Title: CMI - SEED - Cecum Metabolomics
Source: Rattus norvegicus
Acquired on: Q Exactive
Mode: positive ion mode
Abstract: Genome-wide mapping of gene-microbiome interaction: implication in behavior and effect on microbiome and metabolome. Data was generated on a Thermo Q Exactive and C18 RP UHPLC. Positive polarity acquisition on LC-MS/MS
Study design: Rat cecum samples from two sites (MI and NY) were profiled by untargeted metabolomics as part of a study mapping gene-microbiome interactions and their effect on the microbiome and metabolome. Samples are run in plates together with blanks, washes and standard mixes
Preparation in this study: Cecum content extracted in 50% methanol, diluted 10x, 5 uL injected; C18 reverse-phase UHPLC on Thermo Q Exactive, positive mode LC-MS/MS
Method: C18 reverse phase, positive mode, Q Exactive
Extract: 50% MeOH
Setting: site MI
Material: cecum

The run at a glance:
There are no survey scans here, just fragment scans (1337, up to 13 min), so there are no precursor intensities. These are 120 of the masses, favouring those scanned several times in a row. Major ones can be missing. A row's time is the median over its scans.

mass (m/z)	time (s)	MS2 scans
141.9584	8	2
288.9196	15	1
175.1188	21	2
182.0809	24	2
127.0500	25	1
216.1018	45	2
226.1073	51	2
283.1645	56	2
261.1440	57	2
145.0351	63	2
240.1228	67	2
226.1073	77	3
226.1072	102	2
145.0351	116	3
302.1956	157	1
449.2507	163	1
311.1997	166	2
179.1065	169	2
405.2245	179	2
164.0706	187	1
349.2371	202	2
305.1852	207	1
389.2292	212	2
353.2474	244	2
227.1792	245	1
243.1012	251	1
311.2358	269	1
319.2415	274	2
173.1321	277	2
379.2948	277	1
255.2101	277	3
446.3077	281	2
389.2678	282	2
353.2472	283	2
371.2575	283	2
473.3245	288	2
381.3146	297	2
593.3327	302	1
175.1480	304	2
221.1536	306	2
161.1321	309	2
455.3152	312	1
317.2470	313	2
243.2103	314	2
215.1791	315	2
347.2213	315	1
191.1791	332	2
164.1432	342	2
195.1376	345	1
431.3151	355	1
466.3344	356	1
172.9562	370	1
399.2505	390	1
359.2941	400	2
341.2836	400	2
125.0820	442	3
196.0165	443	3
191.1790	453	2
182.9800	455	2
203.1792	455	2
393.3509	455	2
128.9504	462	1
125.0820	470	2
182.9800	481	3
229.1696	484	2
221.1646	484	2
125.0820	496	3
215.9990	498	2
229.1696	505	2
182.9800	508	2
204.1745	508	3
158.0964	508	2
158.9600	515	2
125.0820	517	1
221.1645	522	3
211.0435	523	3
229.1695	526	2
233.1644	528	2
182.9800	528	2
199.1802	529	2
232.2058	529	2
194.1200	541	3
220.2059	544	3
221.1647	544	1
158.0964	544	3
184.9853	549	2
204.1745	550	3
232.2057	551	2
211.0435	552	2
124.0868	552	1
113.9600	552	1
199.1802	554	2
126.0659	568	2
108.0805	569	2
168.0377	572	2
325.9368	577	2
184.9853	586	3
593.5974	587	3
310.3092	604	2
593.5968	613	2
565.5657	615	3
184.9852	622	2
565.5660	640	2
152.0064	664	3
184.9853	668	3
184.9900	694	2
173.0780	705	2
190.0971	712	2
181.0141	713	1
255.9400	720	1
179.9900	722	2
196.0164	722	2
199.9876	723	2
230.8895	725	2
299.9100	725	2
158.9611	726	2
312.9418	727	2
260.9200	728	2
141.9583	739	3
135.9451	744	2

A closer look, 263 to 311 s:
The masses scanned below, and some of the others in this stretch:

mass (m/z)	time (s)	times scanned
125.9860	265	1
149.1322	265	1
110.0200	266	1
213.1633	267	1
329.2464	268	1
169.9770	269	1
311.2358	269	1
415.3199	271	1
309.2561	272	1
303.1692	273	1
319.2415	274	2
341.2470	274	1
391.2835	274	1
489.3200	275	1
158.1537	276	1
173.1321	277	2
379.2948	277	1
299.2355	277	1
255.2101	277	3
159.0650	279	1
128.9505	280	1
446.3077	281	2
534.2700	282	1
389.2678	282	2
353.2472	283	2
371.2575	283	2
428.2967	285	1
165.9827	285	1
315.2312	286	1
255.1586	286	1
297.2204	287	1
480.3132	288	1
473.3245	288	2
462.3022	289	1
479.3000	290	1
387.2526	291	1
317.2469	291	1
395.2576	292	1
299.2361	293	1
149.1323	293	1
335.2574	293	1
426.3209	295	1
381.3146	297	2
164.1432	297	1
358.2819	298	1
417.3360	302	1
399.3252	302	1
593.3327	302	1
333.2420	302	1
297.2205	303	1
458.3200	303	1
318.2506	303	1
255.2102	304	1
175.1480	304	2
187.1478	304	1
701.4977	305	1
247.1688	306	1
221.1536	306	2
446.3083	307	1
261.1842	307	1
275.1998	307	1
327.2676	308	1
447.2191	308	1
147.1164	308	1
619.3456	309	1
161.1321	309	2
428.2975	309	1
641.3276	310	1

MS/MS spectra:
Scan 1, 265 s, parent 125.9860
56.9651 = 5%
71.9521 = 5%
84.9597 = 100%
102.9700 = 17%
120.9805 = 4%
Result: Probably not a sample metabolite as such: calcium adduct ion, CaC3H4NO2+.

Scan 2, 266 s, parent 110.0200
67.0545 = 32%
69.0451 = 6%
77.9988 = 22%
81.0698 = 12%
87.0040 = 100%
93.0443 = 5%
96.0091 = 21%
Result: No annotation.

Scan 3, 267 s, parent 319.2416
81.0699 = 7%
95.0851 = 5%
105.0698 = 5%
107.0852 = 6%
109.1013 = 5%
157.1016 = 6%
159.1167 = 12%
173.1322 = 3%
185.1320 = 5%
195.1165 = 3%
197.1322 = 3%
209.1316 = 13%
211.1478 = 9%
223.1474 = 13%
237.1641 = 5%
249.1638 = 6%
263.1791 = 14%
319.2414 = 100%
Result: Best ion formula, uncertain: C24H31+. This ion alone may not settle the call.
Assigned peaks:
m/z 319.2414 C24H31+ precursor
m/z 263.1791 C20H23+ (C4H8 lost)
m/z 249.1638 C19H21+ (C5H10 lost)
m/z 237.1641 C18H21+ (C6H10 lost)
m/z 223.1474 C17H19+ (C7H12 lost)
m/z 211.1478 C16H19+
m/z 209.1316 C16H17+
m/z 197.1322 C15H17+
m/z 195.1165 C15H15+
m/z 185.1320 C14H17+
m/z 173.1322 C13H17+
m/z 159.1167 C12H15+
m/z 157.1016 C12H13+
m/z 109.1013 C8H13+
m/z 107.0852 C8H11+
m/z 105.0698 C8H9+
m/z 95.0851 C7H11+
m/z 81.0699 C6H9+

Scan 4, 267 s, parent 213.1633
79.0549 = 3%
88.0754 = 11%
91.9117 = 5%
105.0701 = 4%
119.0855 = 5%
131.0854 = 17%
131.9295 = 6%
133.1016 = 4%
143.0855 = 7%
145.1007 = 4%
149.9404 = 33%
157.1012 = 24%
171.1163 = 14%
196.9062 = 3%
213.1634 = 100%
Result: Ion formula C16H21+; adduct and structure open.
Structure candidates for C16H22O [M+H-H2O]+, most likely first:
1,1,4a-trimethyl-3,4,9,9a-tetrahydro-2H-fluoren-9-ol, CC1(C)CCCC2(C)c3ccccc3C(O)C12: 0.08
1,4a-dimethyl-2,3,4,9,10,10a-hexahydrophenanthren-1-ol, CC1(O)CCCC2(C)c3ccccc3CCC12: 0.06
2,4a-dimethyl-1,3,4,9,10,10a-hexahydrophenanthren-2-ol, CC1(O)CCC2(C)c3ccccc3CCC2C1: 0.05
other: 0.81
Assigned peaks:
m/z 213.1634 C16H21+ precursor
m/z 171.1163 C13H15+ (C3H6 lost)
m/z 157.1012 C12H13+ (C4H8 lost)
m/z 145.1007 C11H13+ (C5H8 lost)
m/z 143.0855 C11H11+ (C5H10 lost)
m/z 133.1016 C10H13+ (C6H8 lost)
m/z 131.0854 C10H11+ (C6H10 lost)
m/z 119.0855 C9H11+ (C7H10 lost)
m/z 105.0701 C8H9+
m/z 79.0549 C6H7+

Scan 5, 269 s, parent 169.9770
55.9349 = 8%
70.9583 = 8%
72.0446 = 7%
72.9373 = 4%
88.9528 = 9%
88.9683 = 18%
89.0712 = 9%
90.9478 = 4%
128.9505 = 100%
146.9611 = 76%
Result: Reads as inorganic or metal-containing ion.

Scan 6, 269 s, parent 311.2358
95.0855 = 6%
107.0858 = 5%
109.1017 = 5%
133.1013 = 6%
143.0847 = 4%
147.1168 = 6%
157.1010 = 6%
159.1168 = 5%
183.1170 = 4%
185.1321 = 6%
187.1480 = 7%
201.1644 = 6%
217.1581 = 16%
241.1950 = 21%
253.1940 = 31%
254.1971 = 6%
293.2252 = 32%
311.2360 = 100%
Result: Ion formula C22H31O+; adduct and structure open.
Assigned peaks:
m/z 311.2360 C22H31O+ precursor
m/z 293.2252 C22H29+ (H2O lost)
m/z 253.1940 C19H25+ (C3H6O lost)
m/z 241.1950 C18H25+ (C4H6O lost)
m/z 217.1581 C15H21O+ (C7H10 lost)
m/z 201.1644 C15H21+
m/z 187.1480 C14H19+
m/z 185.1321 C14H17+
m/z 183.1170 C14H15+
m/z 159.1168 C12H15+
m/z 157.1010 C12H13+
m/z 147.1168 C11H15+
m/z 143.0847 C11H11+
m/z 133.1013 C10H13+
m/z 109.1017 C8H13+
m/z 107.0858 C8H11+
m/z 95.0855 C7H11+

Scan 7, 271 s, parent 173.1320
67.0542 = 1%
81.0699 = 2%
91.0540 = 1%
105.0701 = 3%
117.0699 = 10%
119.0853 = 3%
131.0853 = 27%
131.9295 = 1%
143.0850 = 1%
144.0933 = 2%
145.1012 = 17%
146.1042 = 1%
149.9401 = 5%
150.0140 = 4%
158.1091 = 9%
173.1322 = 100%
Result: Ion formula C13H17+; adduct and structure open.
Structure candidates, most likely first:
4,6,7-trimethyl-1,2,3,4-tetrahydronaphthalen-1-ol, Cc1cc2c(cc1C)C(O)CCC2C as [M+H-H2O]+: 0.10
2,2,4,7-tetramethyl-1,3-dihydroinden-1-ol, Cc1ccc(C)c2c1CC(C)(C)C2O as [M+H-H2O]+: 0.04
1,1,6-Trimethyl-1,2-dihydronaphthalene, Cc1ccc2c(c1)C=CCC2(C)C as [M+H]+: 0.03
other: 0.83
Assigned peaks:
m/z 173.1322 C13H17+ precursor
m/z 158.1091 C12H14+•
m/z 145.1012 C11H13+ (C2H4 lost)
m/z 143.0850 C11H11+ (C2H6 lost)
m/z 131.0853 C10H11+ (C3H6 lost)
m/z 119.0853 C9H11+ (C4H6 lost)
m/z 117.0699 C9H9+ (C4H8 lost)
m/z 105.0701 C8H9+ (C5H8 lost)
m/z 91.0540 C7H7+ (C6H10 lost)
m/z 81.0699 C6H9+ (C7H8 lost)
m/z 67.0542 C5H7+

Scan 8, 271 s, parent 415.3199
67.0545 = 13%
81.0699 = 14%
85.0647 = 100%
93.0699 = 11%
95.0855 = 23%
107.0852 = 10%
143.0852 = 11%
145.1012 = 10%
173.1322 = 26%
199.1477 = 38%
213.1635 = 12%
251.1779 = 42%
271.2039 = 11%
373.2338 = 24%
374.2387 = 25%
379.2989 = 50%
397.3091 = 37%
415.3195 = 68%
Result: Ion formula C27H43O3+; adduct and structure open. Likely class: Steroids and steroid derivatives.
Assigned peaks:
m/z 415.3195 C27H43O3+ precursor
m/z 397.3091 C27H41O2+ (H2O lost)
m/z 379.2989 C27H39O+ (2 H2O lost)
m/z 213.1635 C16H21+
m/z 199.1477 C15H19+
m/z 173.1322 C13H17+
m/z 145.1012 C11H13+
m/z 143.0852 C11H11+
m/z 107.0852 C8H11+
m/z 95.0855 C7H11+
m/z 93.0699 C7H9+
m/z 85.0647 C5H9O+
m/z 81.0699 C6H9+
m/z 67.0545 C5H7+

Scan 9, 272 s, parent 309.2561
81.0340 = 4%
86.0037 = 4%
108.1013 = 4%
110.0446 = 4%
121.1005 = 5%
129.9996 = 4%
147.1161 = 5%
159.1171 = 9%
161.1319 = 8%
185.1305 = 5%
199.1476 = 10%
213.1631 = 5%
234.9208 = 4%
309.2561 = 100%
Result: Best ion formula, uncertain: C23H33+. Possibly formed in the source.
Assigned peaks:
m/z 309.2561 C23H33+ precursor
m/z 213.1631 C16H21+ (C7H12 lost)
m/z 199.1476 C15H19+
m/z 161.1319 C12H17+
m/z 159.1171 C12H15+
m/z 147.1161 C11H15+
m/z 121.1005 C9H13+

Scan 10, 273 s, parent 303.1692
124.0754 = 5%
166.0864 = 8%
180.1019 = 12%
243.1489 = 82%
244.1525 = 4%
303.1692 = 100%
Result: [M+H]+ of C17H22N2O3; a weak lead is CCC1=C(C)C(=O)NC1=Cc1[nH]c(C)c(CCC(=O)O)c1C or something close to it. Likely class: Tetrapyrroles and derivatives.
Structure candidates for C17H22N2O3 [M+H]+, most likely first:
CCC1=C(C)C(=O)NC1=Cc1[nH]c(C)c(CCC(=O)O)c1C: 0.29
CCC1=C(CC)C(=Cc2[nH]cc(CCC(=O)O)c2C)NC1=O: 0.05
CCC1=C(C)C(=O)NC1=Cc1cc(C)c(CCCC(=O)O)[nH]1: 0.04
other: 0.62
Assigned peaks:
m/z 303.1692 C17H23N2O3+ precursor
m/z 243.1489 C15H19N2O+ (C2H4O2 lost)
m/z 180.1019 C10H14NO2+
m/z 166.0864 C9H12NO2+
m/z 124.0754 C7H10NO+

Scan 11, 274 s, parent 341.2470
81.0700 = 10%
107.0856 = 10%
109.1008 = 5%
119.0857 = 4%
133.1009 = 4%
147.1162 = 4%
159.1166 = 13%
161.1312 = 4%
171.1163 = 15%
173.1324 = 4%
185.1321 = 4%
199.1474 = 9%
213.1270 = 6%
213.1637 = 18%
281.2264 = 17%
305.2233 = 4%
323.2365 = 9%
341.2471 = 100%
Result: Likely formula C23H36O4 ([M+H-2H2O]+, ion C23H33O2+). Likely class: Steroids and steroid derivatives.
Structure candidates for C23H36O4 [M+H-2H2O]+, most likely first:
CC(CC(=O)O)C1CCC2C3C=CC4CC(O)CCC4(C)C3CC(O)C12C: 0.08
CC(CC(=O)O)C1C=CC2C3C(O)CC4CC(O)CCC4(C)C3CCC12C (in silico): 0.03
other: 0.89
Assigned peaks:
m/z 341.2471 C23H33O2+ precursor
m/z 323.2365 C23H31O+ (H2O lost)
m/z 281.2264 C21H29+ (C2H4O2 lost)
m/z 213.1637 C16H21+
m/z 213.1270 C15H17O+
m/z 199.1474 C15H19+
m/z 185.1321 C14H17+
m/z 173.1324 C13H17+
m/z 171.1163 C13H15+
m/z 159.1166 C12H15+
m/z 147.1162 C11H15+
m/z 133.1009 C10H13+
m/z 119.0857 C9H11+
m/z 109.1008 C8H13+
m/z 107.0856 C8H11+
m/z 81.0700 C6H9+

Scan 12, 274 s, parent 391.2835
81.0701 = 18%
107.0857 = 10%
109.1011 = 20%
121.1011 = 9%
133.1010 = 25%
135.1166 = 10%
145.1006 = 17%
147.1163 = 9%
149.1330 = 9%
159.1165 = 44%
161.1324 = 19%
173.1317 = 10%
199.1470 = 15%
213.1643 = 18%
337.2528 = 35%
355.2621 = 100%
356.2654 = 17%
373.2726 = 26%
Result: Ion formula C24H39O4+; adduct and structure open.
Assigned peaks:
m/z 373.2726 C24H37O3+ (H2O lost)
m/z 355.2621 C24H35O2+ (2 H2O lost)
m/z 337.2528 C24H33O+ (3 H2O lost)
m/z 213.1643 C16H21+
m/z 199.1470 C15H19+
m/z 173.1317 C13H17+
m/z 161.1324 C12H17+
m/z 159.1165 C12H15+
m/z 149.1330 C11H17+
m/z 147.1163 C11H15+
m/z 145.1006 C11H13+
m/z 135.1166 C10H15+
m/z 133.1010 C10H13+
m/z 121.1011 C9H13+
m/z 109.1011 C8H13+
m/z 107.0857 C8H11+
m/z 81.0701 C6H9+

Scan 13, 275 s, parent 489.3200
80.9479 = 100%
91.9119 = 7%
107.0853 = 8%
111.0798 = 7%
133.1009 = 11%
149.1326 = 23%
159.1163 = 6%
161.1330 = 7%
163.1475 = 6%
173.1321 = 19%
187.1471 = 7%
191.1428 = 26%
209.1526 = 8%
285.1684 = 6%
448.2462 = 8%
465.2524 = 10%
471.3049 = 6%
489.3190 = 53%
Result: Best ion formula, uncertain: C27H46NaO6+. A better scan would help confirm this.

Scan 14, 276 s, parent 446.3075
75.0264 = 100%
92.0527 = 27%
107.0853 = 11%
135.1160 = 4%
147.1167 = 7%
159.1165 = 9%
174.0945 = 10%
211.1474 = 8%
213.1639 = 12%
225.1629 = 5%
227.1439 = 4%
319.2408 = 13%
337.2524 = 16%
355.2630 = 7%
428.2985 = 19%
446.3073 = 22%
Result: Best ion formula, uncertain: C27H44NO2S+.
Structure candidates, most likely first:
CSCCNC(=O)CCC(C)C1CCC2C3C(O)C(O)C4CC(O)CCC4(C)C3CCC12C as [M+H-2H2O]+: 0.17
CSCCNC(=O)CCC(C)C1CCC2C3C(O)CC4CC(=O)CCC4(C)C3CCC12C as [M+H-H2O]+ (in silico): 0.06
other: 0.77
Assigned peaks:
m/z 446.3073 C27H44NO2S+ precursor
m/z 428.2985 C27H42NOS+ (H2O lost)
m/z 355.2630 C24H35O2+ (C3H9NS lost)
m/z 337.2524 C24H33O+
m/z 319.2408 C24H31+
m/z 225.1629 C17H21+
m/z 213.1639 C16H21+
m/z 211.1474 C16H19+
m/z 174.0945 C8H16NOS+
m/z 159.1165 C12H15+
m/z 147.1167 C11H15+
m/z 135.1160 C10H15+
m/z 107.0853 C8H11+
m/z 92.0527 C3H10NS+
m/z 75.0264 C3H7S+

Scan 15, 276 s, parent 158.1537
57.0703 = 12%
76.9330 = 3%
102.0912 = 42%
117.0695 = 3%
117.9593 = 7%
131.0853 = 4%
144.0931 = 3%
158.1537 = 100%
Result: Likely formula C9H19NO ([M+H]+, ion C9H20NO+). A better scan would help confirm this.
Assigned peaks:
m/z 158.1537 C9H20NO+ precursor
m/z 102.0912 C5H12NO+ (C4H8 lost)
m/z 57.0703 C4H9+

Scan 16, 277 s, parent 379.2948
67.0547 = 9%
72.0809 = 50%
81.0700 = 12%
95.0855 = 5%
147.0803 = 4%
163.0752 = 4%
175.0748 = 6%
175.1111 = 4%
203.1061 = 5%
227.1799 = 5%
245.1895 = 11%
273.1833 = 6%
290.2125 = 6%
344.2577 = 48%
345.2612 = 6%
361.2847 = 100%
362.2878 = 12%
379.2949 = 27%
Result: Likely formula C22H38N2O3 ([M+H]+, ion C22H39N2O3+).
Assigned peaks:
m/z 379.2949 C22H39N2O3+ precursor
m/z 361.2847 C22H37N2O2+ (H2O lost)
m/z 344.2577 C22H34NO2+ (H2O + NH3 lost)
m/z 245.1895 C17H25O+
m/z 203.1061 C13H15O2+
m/z 175.1111 C12H15O+
m/z 175.0748 C11H11O2+
m/z 163.0752 C10H11O2+
m/z 147.0803 C10H11O+
m/z 95.0855 C7H11+
m/z 81.0700 C6H9+
m/z 72.0809 C4H10N+
m/z 67.0547 C5H7+

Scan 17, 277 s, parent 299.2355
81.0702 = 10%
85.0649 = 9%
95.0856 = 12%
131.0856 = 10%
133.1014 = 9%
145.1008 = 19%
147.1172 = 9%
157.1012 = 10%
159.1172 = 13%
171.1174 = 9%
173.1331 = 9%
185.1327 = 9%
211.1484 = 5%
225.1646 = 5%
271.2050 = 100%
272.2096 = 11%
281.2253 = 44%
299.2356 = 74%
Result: Ion formula C21H31O+; adduct and structure open. Likely class: Steroids and steroid derivatives.
Structure candidates, most likely first:
5beta-pregnan-3,20-dione, CC(=O)C1CCC2C3CCC4CC(=O)CCC4(C)C3CCC12C as [M+H-H2O]+: 0.36
CC1=CCC2=C3CCC4CC(=O)CCC4(C)C3CCC2(C)C1 as [M+H]+: 0.04
C=C=C1CCC2C3CC=C4CC(O)CCC4(C)C3CCC12C as [M+H]+: 0.04
other: 0.56
Assigned peaks:
m/z 299.2356 C21H31O+ precursor
m/z 281.2253 C21H29+ (H2O lost)
m/z 271.2050 C19H27O+ (C2H4 lost)
m/z 211.1484 C16H19+ (C5H12O lost)
m/z 185.1327 C14H17+
m/z 173.1331 C13H17+
m/z 171.1174 C13H15+
m/z 159.1172 C12H15+
m/z 157.1012 C12H13+
m/z 147.1172 C11H15+
m/z 145.1008 C11H13+
m/z 133.1014 C10H13+
m/z 131.0856 C10H11+
m/z 95.0856 C7H11+
m/z 85.0649 C5H9O+
m/z 81.0702 C6H9+

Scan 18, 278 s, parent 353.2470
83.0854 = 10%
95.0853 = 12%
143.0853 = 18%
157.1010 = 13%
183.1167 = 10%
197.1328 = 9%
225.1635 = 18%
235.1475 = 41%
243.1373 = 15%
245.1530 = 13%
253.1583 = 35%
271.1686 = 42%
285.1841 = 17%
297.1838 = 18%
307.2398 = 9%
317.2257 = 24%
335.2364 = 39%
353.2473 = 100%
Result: Ion formula C24H33O2+; adduct and structure open. Likely class: Steroids and steroid derivatives.
Assigned peaks:
m/z 353.2473 C24H33O2+ precursor
m/z 335.2364 C24H31O+ (H2O lost)
m/z 317.2257 C24H29+ (2 H2O lost)
m/z 297.1838 C20H25O2+ (C4H8 lost)
m/z 285.1841 C19H25O2+ (C5H8 lost)
m/z 271.1686 C18H23O2+ (C6H10 lost)
m/z 253.1583 C18H21O+
m/z 245.1530 C16H21O2+
m/z 243.1373 C16H19O2+
m/z 235.1475 C18H19+
m/z 225.1635 C17H21+
m/z 197.1328 C15H17+
m/z 183.1167 C14H15+
m/z 157.1010 C12H13+
m/z 143.0853 C11H11+
m/z 95.0853 C7H11+
m/z 83.0854 C6H11+

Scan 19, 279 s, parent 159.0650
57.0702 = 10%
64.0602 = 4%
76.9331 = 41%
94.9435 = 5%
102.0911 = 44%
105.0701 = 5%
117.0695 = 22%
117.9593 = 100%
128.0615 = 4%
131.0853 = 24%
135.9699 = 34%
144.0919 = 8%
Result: Reads as inorganic or metal-containing ion. A better scan would help confirm this.

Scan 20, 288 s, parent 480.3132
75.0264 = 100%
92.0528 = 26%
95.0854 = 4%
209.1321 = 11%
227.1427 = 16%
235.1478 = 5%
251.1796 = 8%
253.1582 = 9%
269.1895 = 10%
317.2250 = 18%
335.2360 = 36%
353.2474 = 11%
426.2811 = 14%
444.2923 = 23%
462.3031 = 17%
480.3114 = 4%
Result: Ion formula C27H46NO4S+; adduct and structure open.
Assigned peaks:
m/z 480.3114 C27H46NO4S+ precursor
m/z 462.3031 C27H44NO3S+ (H2O lost)
m/z 444.2923 C27H42NO2S+ (2 H2O lost)
m/z 426.2811 C27H40NOS+ (3 H2O lost)
m/z 353.2474 C24H33O2+
m/z 335.2360 C24H31O+
m/z 317.2250 C24H29+
m/z 269.1895 C19H25O+
m/z 253.1582 C18H21O+
m/z 251.1796 C19H23+
m/z 235.1478 C18H19+
m/z 227.1427 C16H19O+
m/z 209.1321 C16H17+
m/z 95.0854 C7H11+
m/z 92.0528 C3H10NS+
m/z 75.0264 C3H7S+

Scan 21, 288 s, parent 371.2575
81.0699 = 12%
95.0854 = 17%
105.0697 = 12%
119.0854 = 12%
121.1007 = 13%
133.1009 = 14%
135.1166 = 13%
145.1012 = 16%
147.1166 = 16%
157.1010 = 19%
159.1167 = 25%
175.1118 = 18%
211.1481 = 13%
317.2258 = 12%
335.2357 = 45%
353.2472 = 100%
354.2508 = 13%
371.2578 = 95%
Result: Ion formula C24H35O3+; adduct and structure open. Likely class: Steroids and steroid derivatives.
Assigned peaks:
m/z 371.2578 C24H35O3+ precursor
m/z 353.2472 C24H33O2+ (H2O lost)
m/z 335.2357 C24H31O+ (2 H2O lost)
m/z 317.2258 C24H29+ (3 H2O lost)
m/z 211.1481 C16H19+
m/z 175.1118 C12H15O+
m/z 159.1167 C12H15+
m/z 157.1010 C12H13+
m/z 147.1166 C11H15+
m/z 145.1012 C11H13+
m/z 135.1166 C10H15+
m/z 133.1009 C10H13+
m/z 121.1007 C9H13+
m/z 119.0854 C9H11+
m/z 105.0697 C8H9+
m/z 95.0854 C7H11+
m/z 81.0699 C6H9+

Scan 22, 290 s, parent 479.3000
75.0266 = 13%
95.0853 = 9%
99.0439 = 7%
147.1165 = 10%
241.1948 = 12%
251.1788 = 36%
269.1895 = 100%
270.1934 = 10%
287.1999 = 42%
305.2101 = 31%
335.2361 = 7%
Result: Likely formula C27H42O7 ([M+H]+, ion C27H43O7+).
Assigned peaks:
m/z 335.2361 C24H31O+
m/z 305.2101 C19H29O3+
m/z 287.1999 C19H27O2+
m/z 269.1895 C19H25O+
m/z 251.1788 C19H23+
m/z 241.1948 C18H25+
m/z 147.1165 C11H15+
m/z 99.0439 C5H7O2+
m/z 95.0853 C7H11+

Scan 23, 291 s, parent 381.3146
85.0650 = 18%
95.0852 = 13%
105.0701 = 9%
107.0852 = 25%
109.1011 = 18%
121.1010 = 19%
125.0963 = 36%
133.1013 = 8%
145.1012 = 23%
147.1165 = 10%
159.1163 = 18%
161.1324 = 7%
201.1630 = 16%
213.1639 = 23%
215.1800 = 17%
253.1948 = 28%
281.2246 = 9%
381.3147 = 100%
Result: Ion formula C27H41O+; adduct and structure open.
Assigned peaks:
m/z 381.3147 C27H41O+ precursor
m/z 253.1948 C19H25+
m/z 215.1800 C16H23+
m/z 213.1639 C16H21+
m/z 201.1630 C15H21+
m/z 161.1324 C12H17+
m/z 159.1163 C12H15+
m/z 147.1165 C11H15+
m/z 145.1012 C11H13+
m/z 133.1013 C10H13+
m/z 125.0963 C8H13O+
m/z 121.1010 C9H13+
m/z 109.1011 C8H13+
m/z 107.0852 C8H11+
m/z 105.0701 C8H9+
m/z 95.0852 C7H11+
m/z 85.0650 C5H9O+

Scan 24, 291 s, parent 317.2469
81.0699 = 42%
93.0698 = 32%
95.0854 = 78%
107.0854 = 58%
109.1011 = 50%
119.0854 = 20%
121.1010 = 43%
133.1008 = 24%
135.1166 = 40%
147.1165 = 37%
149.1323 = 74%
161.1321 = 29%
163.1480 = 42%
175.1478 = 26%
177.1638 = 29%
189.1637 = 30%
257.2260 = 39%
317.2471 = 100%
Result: Ion formula C21H33O2+; adduct and structure open.
Assigned peaks:
m/z 317.2471 C21H33O2+ precursor
m/z 257.2260 C19H29+ (C2H4O2 lost)
m/z 189.1637 C14H21+
m/z 177.1638 C13H21+
m/z 175.1478 C13H19+
m/z 163.1480 C12H19+
m/z 161.1321 C12H17+
m/z 149.1323 C11H17+
m/z 147.1165 C11H15+
m/z 135.1166 C10H15+
m/z 133.1008 C10H13+
m/z 121.1010 C9H13+
m/z 119.0854 C9H11+
m/z 109.1011 C8H13+
m/z 107.0854 C8H11+
m/z 95.0854 C7H11+
m/z 93.0698 C7H9+
m/z 81.0699 C6H9+

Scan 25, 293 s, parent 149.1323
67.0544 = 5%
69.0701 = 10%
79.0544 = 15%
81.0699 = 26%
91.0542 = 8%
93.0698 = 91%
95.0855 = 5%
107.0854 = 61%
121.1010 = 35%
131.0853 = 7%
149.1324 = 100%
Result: Ion formula C11H17+; adduct and structure open.
Assigned peaks:
m/z 149.1324 C11H17+ precursor
m/z 121.1010 C9H13+ (C2H4 lost)
m/z 107.0854 C8H11+ (C3H6 lost)
m/z 95.0855 C7H11+ (C4H6 lost)
m/z 93.0698 C7H9+ (C4H8 lost)
m/z 91.0542 C7H7+ (C4H10 lost)
m/z 81.0699 C6H9+ (C5H8 lost)
m/z 79.0544 C6H7+ (C5H10 lost)
m/z 69.0701 C5H9+ (C6H8 lost)
m/z 67.0544 C5H7+ (C6H10 lost)

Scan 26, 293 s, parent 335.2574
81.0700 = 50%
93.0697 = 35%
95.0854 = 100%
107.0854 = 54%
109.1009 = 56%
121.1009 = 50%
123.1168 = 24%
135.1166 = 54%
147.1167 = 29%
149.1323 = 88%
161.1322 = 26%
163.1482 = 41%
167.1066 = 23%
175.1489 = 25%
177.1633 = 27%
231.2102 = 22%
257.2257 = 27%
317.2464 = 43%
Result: Ion formula C21H35O3+; adduct and structure open.
Assigned peaks:
m/z 317.2464 C21H33O2+ (H2O lost)
m/z 257.2257 C19H29+ (C2H6O3 lost)
m/z 231.2102 C17H27+
m/z 177.1633 C13H21+
m/z 175.1489 C13H19+
m/z 167.1066 C10H15O2+
m/z 163.1482 C12H19+
m/z 161.1322 C12H17+
m/z 149.1323 C11H17+
m/z 147.1167 C11H15+
m/z 135.1166 C10H15+
m/z 123.1168 C9H15+
m/z 121.1009 C9H13+
m/z 109.1009 C8H13+
m/z 107.0854 C8H11+
m/z 95.0854 C7H11+
m/z 93.0697 C7H9+
m/z 81.0700 C6H9+

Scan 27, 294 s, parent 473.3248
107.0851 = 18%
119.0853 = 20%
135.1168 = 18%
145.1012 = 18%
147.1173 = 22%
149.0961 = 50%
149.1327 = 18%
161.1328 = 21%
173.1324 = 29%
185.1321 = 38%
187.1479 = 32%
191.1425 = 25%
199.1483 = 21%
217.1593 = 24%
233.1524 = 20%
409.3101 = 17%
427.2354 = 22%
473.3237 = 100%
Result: Level 3: related to the [M+H]+ ion of a known compound, C=C(C)C1CCC2(C(=O)O)CCC3(C)C(CCC4C5(C)CCC(=O)C(C)(C)C5C(O)CC43C)C12, with +O -CH2 (+1.9793 Da). So [M+H]+ of C29H44O5. The link is tentative.
Assigned peaks:
m/z 473.3237 C29H45O5+ precursor
m/z 409.3101 C28H41O2+ (CH2O2 + H2O lost)
m/z 233.1524 C15H21O2+
m/z 217.1593 C15H21O+
m/z 199.1483 C15H19+
m/z 191.1425 C13H19O+
m/z 187.1479 C14H19+
m/z 185.1321 C14H17+
m/z 173.1324 C13H17+
m/z 161.1328 C12H17+
m/z 149.1327 C11H17+
m/z 149.0961 C10H13O+
m/z 147.1173 C11H15+
m/z 145.1012 C11H13+
m/z 135.1168 C10H15+
m/z 119.0853 C9H11+
m/z 107.0851 C8H11+

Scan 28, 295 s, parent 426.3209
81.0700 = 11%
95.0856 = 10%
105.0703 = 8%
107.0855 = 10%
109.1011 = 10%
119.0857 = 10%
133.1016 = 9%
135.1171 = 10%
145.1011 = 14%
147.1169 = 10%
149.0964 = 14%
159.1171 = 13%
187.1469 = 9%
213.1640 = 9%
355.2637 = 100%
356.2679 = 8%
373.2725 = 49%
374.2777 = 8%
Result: C24H40O5, [M+NH4]+: cholic acid or an isomer (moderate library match). O=C(O)CCC(C)C1CCC2C3C(O)CC4CC(O)CCC4(C)C3CC(O)C12C. Belongs to Lipids and lipid-like molecules > Steroids and steroid derivatives.
Assigned peaks:
m/z 373.2725 C24H37O3+ (2 H2O + NH3 lost)
m/z 355.2637 C24H35O2+
m/z 213.1640 C16H21+
m/z 187.1469 C14H19+
m/z 159.1171 C12H15+
m/z 147.1169 C11H15+
m/z 145.1011 C11H13+
m/z 133.1016 C10H13+
m/z 119.0857 C9H11+
m/z 109.1011 C8H13+
m/z 107.0855 C8H11+
m/z 105.0703 C8H9+
m/z 95.0856 C7H11+
m/z 81.0700 C6H9+

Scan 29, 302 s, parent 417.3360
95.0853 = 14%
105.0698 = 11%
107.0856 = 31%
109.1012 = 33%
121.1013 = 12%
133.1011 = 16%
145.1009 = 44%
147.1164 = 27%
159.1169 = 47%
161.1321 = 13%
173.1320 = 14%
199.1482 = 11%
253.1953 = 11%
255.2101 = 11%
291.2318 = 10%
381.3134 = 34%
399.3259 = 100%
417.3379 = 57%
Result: Ion formula C27H45O3+; adduct and structure open. Likely class: Steroids and steroid derivatives.
Assigned peaks:
m/z 417.3379 C27H45O3+ precursor
m/z 399.3259 C27H43O2+ (H2O lost)
m/z 381.3134 C27H41O+ (2 H2O lost)
m/z 291.2318 C19H31O2+
m/z 255.2101 C19H27+
m/z 199.1482 C15H19+
m/z 173.1320 C13H17+
m/z 161.1321 C12H17+
m/z 159.1169 C12H15+
m/z 147.1164 C11H15+
m/z 145.1009 C11H13+
m/z 133.1011 C10H13+
m/z 121.1013 C9H13+
m/z 109.1012 C8H13+
m/z 107.0856 C8H11+
m/z 105.0698 C8H9+
m/z 95.0853 C7H11+

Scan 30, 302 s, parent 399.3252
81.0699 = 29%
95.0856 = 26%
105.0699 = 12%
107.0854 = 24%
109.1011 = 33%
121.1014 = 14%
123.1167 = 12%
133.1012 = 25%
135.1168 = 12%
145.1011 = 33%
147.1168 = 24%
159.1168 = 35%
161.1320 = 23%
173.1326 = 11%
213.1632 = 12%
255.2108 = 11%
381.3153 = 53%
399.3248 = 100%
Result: Ion formula C27H43O2+; adduct and structure open. Likely class: Steroids and steroid derivatives.
Assigned peaks:
m/z 399.3248 C27H43O2+ precursor
m/z 381.3153 C27H41O+ (H2O lost)
m/z 255.2108 C19H27+
m/z 213.1632 C16H21+
m/z 173.1326 C13H17+
m/z 161.1320 C12H17+
m/z 159.1168 C12H15+
m/z 147.1168 C11H15+
m/z 145.1011 C11H13+
m/z 135.1168 C10H15+
m/z 133.1012 C10H13+
m/z 123.1167 C9H15+
m/z 121.1014 C9H13+
m/z 109.1011 C8H13+
m/z 107.0854 C8H11+
m/z 105.0699 C8H9+
m/z 95.0856 C7H11+
m/z 81.0699 C6H9+

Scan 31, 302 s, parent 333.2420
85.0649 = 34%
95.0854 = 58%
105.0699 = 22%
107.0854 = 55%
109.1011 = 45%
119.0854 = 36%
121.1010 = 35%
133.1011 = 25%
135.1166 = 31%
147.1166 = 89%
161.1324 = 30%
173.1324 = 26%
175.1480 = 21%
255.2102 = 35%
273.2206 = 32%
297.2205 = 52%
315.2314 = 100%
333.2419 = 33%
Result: Ion formula C21H33O3+; adduct and structure open.
Assigned peaks:
m/z 333.2419 C21H33O3+ precursor
m/z 315.2314 C21H31O2+ (H2O lost)
m/z 297.2205 C21H29O+ (2 H2O lost)
m/z 273.2206 C19H29O+ (C2H4O2 lost)
m/z 255.2102 C19H27+ (C2H6O3 lost)
m/z 175.1480 C13H19+
m/z 173.1324 C13H17+
m/z 161.1324 C12H17+
m/z 147.1166 C11H15+
m/z 135.1166 C10H15+
m/z 133.1011 C10H13+
m/z 121.1010 C9H13+
m/z 119.0854 C9H11+
m/z 109.1011 C8H13+
m/z 107.0854 C8H11+
m/z 105.0699 C8H9+
m/z 95.0854 C7H11+
m/z 85.0649 C5H9O+

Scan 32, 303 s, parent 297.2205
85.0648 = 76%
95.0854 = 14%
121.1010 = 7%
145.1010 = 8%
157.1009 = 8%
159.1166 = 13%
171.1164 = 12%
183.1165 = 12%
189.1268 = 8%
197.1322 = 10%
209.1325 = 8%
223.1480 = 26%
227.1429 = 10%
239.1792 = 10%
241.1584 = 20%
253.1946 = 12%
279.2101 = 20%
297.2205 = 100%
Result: Ion formula C21H29O+; adduct and structure open. Likely class: Steroids and steroid derivatives.
Assigned peaks:
m/z 297.2205 C21H29O+ precursor
m/z 279.2101 C21H27+ (H2O lost)
m/z 253.1946 C19H25+ (C2H4O lost)
m/z 241.1584 C17H21O+ (C4H8 lost)
m/z 239.1792 C18H23+ (C3H6O lost)
m/z 227.1429 C16H19O+ (C5H10 lost)
m/z 223.1480 C17H19+ (C4H10O lost)
m/z 209.1325 C16H17+ (C5H12O lost)
m/z 197.1322 C15H17+
m/z 189.1268 C13H17O+
m/z 183.1165 C14H15+
m/z 171.1164 C13H15+
m/z 159.1166 C12H15+
m/z 157.1009 C12H13+
m/z 145.1010 C11H13+
m/z 121.1010 C9H13+
m/z 95.0854 C7H11+
m/z 85.0648 C5H9O+

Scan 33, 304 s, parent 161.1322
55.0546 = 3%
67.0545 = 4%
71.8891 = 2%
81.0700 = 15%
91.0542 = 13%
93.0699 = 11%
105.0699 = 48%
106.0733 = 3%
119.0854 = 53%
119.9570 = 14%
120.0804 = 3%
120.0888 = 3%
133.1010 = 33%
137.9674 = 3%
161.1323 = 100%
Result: Ion formula C12H17+; adduct and structure open.
Assigned peaks:
m/z 161.1323 C12H17+ precursor
m/z 133.1010 C10H13+ (C2H4 lost)
m/z 119.0854 C9H11+ (C3H6 lost)
m/z 105.0699 C8H9+ (C4H8 lost)
m/z 93.0699 C7H9+ (C5H8 lost)
m/z 91.0542 C7H7+ (C5H10 lost)
m/z 81.0700 C6H9+ (C6H8 lost)
m/z 67.0545 C5H7+ (C7H10 lost)
m/z 55.0546 C4H7+

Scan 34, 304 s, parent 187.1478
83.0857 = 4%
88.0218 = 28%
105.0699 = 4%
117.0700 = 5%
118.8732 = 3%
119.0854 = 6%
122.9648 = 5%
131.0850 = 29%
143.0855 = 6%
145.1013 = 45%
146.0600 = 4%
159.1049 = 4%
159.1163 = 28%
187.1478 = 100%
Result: Ion formula C14H19+; adduct and structure open.
Assigned peaks:
m/z 187.1478 C14H19+ precursor
m/z 159.1163 C12H15+ (C2H4 lost)
m/z 145.1013 C11H13+ (C3H6 lost)
m/z 143.0855 C11H11+ (C3H8 lost)
m/z 131.0850 C10H11+ (C4H8 lost)
m/z 119.0854 C9H11+ (C5H8 lost)
m/z 117.0700 C9H9+ (C5H10 lost)
m/z 105.0699 C8H9+ (C6H10 lost)
m/z 83.0857 C6H11+

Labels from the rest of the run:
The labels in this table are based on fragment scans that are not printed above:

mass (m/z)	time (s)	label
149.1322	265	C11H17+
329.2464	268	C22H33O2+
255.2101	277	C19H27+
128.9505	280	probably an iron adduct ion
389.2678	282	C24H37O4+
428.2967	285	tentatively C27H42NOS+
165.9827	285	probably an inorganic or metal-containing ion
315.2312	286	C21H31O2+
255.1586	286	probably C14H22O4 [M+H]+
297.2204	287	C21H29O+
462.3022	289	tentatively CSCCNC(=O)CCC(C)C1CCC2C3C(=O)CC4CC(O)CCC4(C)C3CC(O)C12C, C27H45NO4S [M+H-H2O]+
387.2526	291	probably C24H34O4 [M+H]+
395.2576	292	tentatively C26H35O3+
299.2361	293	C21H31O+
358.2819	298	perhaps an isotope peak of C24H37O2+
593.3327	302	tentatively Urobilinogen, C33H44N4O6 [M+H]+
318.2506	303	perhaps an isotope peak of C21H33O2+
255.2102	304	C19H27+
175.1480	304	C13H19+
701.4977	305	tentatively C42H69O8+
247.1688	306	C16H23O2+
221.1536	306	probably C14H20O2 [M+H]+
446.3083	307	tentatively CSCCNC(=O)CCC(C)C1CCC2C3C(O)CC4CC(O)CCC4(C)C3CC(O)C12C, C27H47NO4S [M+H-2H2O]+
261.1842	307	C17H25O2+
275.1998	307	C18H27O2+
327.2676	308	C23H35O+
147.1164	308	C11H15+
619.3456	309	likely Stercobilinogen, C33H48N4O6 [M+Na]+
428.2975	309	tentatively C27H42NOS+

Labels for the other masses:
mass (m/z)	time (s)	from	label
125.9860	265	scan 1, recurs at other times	probably a calcium adduct ion (perhaps background, or a peak's tail)
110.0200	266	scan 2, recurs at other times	unlabelled (perhaps background, or a peak's tail)
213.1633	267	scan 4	C16H21+
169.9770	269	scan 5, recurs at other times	probably an inorganic or metal-containing ion (perhaps background, or a peak's tail)
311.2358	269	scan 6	C22H31O+
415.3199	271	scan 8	C27H43O3+
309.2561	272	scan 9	tentatively C23H33+
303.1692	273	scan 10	tentatively CCC1=C(C)C(=O)NC1=Cc1[nH]c(C)c(CCC(=O)O)c1C or an isomer, C17H22N2O3 [M+H]+
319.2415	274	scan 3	tentatively C24H31+
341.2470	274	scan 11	probably C23H36O4 [M+H-2H2O]+
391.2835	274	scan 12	C24H39O4+
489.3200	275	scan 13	tentatively C27H46NaO6+
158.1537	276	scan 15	probably C9H19NO [M+H]+
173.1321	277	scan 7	C13H17+
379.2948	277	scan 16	probably C22H38N2O3 [M+H]+
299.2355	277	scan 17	C21H31O+
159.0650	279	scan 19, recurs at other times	probably an inorganic or metal-containing ion (perhaps background, or a peak's tail)
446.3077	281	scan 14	tentatively C27H44NO2S+
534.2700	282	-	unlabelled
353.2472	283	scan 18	C24H33O2+
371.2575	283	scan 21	C24H35O3+
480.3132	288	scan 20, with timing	probably [M+H]+ of the molecule that gives 462.3022 (C27H45NO4S)
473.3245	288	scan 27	probably C29H44O5 [M+H]+
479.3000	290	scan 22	probably C27H42O7 [M+H]+
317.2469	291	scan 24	C21H33O2+
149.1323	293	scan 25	C11H17+
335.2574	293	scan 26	C21H35O3+
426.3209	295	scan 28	tentatively cholic acid or an isomer, C24H40O5 [M+NH4]+
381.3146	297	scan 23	C27H41O+
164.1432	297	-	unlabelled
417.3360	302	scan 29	C27H45O3+
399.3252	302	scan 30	C27H43O2+
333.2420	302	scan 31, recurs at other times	C21H33O3+ (perhaps background, or a peak's tail)
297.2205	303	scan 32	C21H29O+
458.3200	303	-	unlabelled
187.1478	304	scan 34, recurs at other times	C14H19+ (perhaps background, or a peak's tail)
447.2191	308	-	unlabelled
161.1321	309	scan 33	C12H17+
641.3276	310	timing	probably [M+2Na-H]+ of the molecule that gives 619.3456 (likely Stercobilinogen)

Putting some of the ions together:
- At 289 s, 2 masses probably come from one molecule, tentatively CSCCNC(=O)CCC(C)C1CCC2C3C(=O)CC4CC(O)CCC4(C)C3CC(O)C12C (C27H45NO4S): 462.3022 [M+H-H2O]+ and 480.3132 [M+H]+.
- At 309 s, 2 masses probably come from one molecule, likely Stercobilinogen (C33H48N4O6): 619.3456 [M+Na]+ and 641.3276 [M+2Na-H]+.